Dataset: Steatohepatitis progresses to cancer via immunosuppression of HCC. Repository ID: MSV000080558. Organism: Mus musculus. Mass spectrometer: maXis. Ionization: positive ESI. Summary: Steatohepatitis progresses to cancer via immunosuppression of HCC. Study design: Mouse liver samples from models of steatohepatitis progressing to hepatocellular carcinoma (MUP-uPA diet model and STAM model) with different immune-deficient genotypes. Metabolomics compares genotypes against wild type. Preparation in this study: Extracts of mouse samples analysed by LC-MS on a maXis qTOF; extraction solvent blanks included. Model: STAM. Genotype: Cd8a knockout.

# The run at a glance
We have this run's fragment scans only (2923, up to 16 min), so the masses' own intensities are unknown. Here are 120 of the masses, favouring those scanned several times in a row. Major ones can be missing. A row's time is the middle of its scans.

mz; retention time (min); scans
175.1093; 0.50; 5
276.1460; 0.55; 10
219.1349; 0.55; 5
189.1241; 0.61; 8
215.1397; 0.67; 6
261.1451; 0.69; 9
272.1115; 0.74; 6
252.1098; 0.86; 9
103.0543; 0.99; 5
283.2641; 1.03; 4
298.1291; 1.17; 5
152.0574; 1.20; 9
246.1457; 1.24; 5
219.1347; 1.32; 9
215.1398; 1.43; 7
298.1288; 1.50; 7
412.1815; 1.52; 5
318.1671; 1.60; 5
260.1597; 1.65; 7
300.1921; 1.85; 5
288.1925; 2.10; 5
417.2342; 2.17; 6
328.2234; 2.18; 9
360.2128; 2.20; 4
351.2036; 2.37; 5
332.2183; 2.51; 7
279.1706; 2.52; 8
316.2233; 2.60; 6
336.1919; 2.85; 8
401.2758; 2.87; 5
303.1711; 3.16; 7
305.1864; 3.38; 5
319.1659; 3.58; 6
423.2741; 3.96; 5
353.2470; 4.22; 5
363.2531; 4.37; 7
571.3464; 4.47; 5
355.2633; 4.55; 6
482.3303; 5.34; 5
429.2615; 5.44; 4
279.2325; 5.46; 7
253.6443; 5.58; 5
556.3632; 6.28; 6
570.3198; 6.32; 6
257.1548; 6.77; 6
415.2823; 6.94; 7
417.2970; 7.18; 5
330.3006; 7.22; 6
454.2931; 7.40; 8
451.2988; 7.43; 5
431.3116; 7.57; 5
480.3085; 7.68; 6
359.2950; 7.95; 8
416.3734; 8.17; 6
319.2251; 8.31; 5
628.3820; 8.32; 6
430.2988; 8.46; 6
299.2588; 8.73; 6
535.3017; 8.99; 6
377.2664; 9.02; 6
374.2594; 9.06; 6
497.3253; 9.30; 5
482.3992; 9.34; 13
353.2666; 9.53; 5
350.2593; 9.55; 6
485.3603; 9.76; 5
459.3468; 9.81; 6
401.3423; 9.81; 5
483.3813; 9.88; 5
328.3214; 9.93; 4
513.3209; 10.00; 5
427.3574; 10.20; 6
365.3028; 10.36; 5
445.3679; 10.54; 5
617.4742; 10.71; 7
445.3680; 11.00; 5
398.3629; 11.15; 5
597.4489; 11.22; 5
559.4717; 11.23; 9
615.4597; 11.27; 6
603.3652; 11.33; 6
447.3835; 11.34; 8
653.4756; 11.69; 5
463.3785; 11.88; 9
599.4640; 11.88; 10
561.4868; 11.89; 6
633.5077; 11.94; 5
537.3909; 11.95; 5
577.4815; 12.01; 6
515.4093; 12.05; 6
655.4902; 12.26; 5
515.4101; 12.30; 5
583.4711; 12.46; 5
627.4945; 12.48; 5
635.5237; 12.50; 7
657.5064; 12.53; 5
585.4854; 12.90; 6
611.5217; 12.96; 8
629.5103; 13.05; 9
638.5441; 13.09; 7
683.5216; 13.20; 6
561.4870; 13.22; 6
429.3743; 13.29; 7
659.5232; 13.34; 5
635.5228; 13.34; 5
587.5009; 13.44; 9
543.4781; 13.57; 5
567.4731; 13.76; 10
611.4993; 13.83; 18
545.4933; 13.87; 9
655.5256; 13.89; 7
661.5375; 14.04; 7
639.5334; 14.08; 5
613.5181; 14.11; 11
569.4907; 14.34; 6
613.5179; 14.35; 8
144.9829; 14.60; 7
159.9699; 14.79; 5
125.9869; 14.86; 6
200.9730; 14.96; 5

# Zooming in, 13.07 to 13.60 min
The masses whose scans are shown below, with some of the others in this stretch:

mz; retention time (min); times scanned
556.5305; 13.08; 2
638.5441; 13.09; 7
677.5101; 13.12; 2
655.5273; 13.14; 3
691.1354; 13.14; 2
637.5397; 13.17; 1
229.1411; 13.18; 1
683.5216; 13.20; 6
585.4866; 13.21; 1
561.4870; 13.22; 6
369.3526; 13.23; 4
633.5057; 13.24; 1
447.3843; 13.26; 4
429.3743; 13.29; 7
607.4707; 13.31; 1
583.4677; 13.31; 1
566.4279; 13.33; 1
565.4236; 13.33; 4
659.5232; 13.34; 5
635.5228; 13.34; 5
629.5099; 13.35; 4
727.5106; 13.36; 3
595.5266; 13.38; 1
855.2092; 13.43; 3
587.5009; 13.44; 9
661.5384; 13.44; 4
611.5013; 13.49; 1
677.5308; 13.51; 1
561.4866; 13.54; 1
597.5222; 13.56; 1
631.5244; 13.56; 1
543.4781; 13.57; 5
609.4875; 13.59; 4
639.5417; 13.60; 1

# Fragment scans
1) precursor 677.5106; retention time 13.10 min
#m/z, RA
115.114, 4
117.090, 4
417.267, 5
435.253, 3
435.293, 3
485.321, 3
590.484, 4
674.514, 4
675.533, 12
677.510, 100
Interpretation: Best ion formula, uncertain: C37H70N2NaO7+. A better scan would help confirm this.

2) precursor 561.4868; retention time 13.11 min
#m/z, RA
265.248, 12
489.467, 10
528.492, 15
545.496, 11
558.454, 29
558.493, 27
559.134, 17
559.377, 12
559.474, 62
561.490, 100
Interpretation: Best ion formula, uncertain: C36H65O4+. A better scan would help confirm this.

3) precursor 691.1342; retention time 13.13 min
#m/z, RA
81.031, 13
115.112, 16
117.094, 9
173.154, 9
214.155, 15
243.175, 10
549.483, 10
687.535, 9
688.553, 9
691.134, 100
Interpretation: By mass alone: 173.154 C10H21O2+, 115.112 C7H15O+.

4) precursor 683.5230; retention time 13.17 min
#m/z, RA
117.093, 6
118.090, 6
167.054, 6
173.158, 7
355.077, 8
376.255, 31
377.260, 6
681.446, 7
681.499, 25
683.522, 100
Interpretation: No annotation.

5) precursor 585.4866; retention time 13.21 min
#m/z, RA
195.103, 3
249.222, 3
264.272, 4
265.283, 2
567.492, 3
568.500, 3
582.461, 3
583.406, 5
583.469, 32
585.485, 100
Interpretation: Composition C38H65O4+; not identified further. A better scan would help confirm this.

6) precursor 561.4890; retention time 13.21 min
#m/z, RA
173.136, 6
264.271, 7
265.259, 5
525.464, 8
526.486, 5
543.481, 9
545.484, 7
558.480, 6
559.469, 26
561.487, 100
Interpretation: Best ion formula, uncertain: C36H65O4+.

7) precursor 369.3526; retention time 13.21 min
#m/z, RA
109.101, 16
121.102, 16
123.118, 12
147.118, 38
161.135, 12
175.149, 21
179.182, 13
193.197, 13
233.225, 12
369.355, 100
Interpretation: By mass alone: 109.101 C8H13+.

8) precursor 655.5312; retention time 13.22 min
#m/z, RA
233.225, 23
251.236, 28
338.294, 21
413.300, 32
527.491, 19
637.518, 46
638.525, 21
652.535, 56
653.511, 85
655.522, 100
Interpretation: Neutral losses: H2O to 637.518.

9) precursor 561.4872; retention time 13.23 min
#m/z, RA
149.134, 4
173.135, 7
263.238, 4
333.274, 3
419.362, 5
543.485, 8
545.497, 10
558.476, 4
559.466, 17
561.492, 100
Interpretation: Unassigned.

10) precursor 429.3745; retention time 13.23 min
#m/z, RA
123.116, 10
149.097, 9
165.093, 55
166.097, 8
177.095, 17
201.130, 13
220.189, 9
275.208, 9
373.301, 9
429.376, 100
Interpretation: By mass alone: 123.116 C9H15+.

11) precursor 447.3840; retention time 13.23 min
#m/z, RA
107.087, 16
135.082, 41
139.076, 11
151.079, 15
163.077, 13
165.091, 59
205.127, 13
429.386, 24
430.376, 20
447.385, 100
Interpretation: Best ion formula, uncertain: C29H51O3+.

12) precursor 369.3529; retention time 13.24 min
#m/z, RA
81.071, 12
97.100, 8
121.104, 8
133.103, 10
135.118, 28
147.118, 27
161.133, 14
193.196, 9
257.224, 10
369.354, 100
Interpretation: By mass alone: 97.100 C7H13+.

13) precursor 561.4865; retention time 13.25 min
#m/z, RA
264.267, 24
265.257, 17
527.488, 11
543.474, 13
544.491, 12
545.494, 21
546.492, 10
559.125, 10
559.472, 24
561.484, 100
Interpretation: Best ion formula, uncertain: C36H65O4+. A better scan would help confirm this.

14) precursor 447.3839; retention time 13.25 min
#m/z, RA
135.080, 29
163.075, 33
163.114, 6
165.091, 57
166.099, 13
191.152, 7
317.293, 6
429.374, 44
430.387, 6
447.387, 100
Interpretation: Neutral losses: H2O to 429.374. Formula candidates: C29H51O3+, score 0.97. Top candidate: [M+H]+ of C29H50O3. Assuming C29H51O3+: fragment formulas: 429.374 C29H49O2+, 165.091 C10H13O2+, 163.075 C10H11O2+, 135.080 C9H11O+.

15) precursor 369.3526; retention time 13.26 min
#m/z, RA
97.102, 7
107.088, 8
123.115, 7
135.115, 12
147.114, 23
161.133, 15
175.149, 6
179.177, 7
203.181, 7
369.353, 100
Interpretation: Best ion formula, uncertain: C27H45+.

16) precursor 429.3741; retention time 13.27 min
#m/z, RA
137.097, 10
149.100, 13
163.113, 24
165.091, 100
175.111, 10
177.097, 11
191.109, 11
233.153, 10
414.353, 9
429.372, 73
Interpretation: Best ion formula, uncertain: C29H49O2+.
Peak formulas, by exact mass:
  137.097: C9H13O+
  165.091: C10H13O2+
  175.111: C12H15O+
  233.153: C15H21O2+
  429.372: C29H49O2+ (precursor)

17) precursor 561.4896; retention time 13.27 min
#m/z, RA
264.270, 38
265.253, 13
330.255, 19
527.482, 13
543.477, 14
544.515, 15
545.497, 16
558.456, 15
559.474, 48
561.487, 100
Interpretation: Best ion formula, uncertain: C36H65O4+. A better scan would help confirm this.

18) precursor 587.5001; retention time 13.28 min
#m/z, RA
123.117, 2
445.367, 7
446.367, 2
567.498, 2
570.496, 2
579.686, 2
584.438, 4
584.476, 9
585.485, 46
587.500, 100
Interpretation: By mass alone: 123.117 C9H15+. Formula candidates: C33H67N2O6+, score 0.19.

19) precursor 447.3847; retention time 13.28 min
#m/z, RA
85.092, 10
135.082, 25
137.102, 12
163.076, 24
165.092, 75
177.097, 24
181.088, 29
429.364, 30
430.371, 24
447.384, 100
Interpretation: Composition C29H51O3+; not identified further. A better scan would help confirm this.

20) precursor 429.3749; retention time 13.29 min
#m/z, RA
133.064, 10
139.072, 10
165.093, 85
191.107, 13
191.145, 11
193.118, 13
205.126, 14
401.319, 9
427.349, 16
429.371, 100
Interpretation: Composition C29H49O2+; not identified further. A better scan would help confirm this. Much of the strong signal is not assigned to this ion.

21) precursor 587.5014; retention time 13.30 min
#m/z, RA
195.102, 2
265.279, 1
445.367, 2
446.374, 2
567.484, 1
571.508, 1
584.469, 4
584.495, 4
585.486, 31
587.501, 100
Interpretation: Best ion formula, uncertain: C38H67O4+. A better scan would help confirm this.

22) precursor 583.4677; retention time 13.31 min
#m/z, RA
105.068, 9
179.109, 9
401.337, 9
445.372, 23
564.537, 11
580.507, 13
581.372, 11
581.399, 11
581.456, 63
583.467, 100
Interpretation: Best ion formula, uncertain: C36H64NaO4+. This ion alone may not settle the call.

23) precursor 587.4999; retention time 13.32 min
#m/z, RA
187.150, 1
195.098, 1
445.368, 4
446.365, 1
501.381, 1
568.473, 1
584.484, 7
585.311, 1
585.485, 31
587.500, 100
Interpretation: Formula candidates: C33H67N2O6+, score 0.13.

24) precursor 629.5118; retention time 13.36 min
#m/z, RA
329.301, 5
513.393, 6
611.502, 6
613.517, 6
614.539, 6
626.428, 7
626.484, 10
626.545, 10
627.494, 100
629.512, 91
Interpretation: Best ion formula, uncertain: C40H69O5+. A better scan would help confirm this.

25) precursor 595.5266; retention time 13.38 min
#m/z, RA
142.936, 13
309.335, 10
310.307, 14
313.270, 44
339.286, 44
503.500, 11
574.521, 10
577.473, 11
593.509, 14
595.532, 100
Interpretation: Best ion formula, uncertain: C37H71O5+. A better scan would help confirm this.

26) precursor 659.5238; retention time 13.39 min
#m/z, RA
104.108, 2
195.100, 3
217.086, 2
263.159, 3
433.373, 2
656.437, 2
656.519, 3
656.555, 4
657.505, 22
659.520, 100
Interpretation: Composition C39H72NaO6+; not identified further. This ion alone may not settle the call.

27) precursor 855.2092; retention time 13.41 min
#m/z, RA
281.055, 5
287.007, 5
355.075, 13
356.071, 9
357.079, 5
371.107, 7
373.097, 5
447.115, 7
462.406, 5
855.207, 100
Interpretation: Best ion formula, uncertain: C42H40NaO18+. A better scan would help confirm this.

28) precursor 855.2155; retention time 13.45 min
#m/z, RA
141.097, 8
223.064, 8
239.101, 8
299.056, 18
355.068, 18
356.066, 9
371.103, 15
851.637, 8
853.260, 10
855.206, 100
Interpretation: Best ion formula, uncertain: C42H40NaO18+. A better scan would help confirm this.

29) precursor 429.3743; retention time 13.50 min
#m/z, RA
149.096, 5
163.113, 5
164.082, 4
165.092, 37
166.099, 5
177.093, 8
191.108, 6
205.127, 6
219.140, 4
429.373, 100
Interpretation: Composition C29H49O2+; not identified further. A better scan would help confirm this.

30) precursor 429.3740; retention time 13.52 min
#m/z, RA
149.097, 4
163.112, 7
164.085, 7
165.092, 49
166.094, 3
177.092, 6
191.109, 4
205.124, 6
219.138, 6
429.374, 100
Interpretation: Composition C29H49O2+; not identified further. A better scan would help confirm this.

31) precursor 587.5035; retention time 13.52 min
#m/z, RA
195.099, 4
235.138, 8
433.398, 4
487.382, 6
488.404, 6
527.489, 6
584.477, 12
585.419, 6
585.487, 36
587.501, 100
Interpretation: Best ion formula, uncertain: C38H67O4+.

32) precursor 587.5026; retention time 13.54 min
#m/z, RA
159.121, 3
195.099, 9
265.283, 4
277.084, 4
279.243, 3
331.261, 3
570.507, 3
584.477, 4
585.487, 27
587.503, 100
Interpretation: Best ion formula, uncertain: C38H67O4+. A better scan would help confirm this.

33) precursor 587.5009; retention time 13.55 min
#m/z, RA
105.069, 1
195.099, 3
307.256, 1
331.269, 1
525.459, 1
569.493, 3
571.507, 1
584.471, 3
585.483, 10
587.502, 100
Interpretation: Best ion formula, uncertain: C38H67O4+. A better scan would help confirm this.

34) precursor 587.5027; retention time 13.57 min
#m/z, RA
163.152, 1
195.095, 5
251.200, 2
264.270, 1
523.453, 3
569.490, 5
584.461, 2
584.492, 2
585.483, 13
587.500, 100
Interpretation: Best ion formula, uncertain: C38H67O4+. A better scan would help confirm this.

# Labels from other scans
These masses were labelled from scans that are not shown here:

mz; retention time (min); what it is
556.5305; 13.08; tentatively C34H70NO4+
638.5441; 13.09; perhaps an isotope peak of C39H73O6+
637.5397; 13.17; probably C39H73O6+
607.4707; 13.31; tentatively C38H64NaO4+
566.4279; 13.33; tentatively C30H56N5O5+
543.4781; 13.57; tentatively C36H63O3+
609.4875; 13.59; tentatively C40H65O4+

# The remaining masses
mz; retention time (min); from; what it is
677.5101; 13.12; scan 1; tentatively C37H70N2NaO7+
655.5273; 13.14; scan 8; unknown
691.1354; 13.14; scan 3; unknown
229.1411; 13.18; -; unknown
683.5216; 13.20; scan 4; unknown
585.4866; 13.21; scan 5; probably C38H65O4+
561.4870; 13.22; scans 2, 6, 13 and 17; tentatively C36H65O4+
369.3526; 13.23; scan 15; tentatively C27H45+
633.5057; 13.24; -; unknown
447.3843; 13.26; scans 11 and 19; tentatively C29H51O3+
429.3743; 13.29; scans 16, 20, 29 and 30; tentatively C29H49O2+
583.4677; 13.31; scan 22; tentatively C36H64NaO4+
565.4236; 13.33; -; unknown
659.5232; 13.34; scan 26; probably C39H72NaO6+
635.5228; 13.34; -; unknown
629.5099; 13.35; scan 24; tentatively C40H69O5+
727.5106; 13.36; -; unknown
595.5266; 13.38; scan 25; tentatively C37H71O5+
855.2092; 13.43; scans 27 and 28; tentatively C42H40NaO18+
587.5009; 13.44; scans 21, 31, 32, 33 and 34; tentatively C38H67O4+
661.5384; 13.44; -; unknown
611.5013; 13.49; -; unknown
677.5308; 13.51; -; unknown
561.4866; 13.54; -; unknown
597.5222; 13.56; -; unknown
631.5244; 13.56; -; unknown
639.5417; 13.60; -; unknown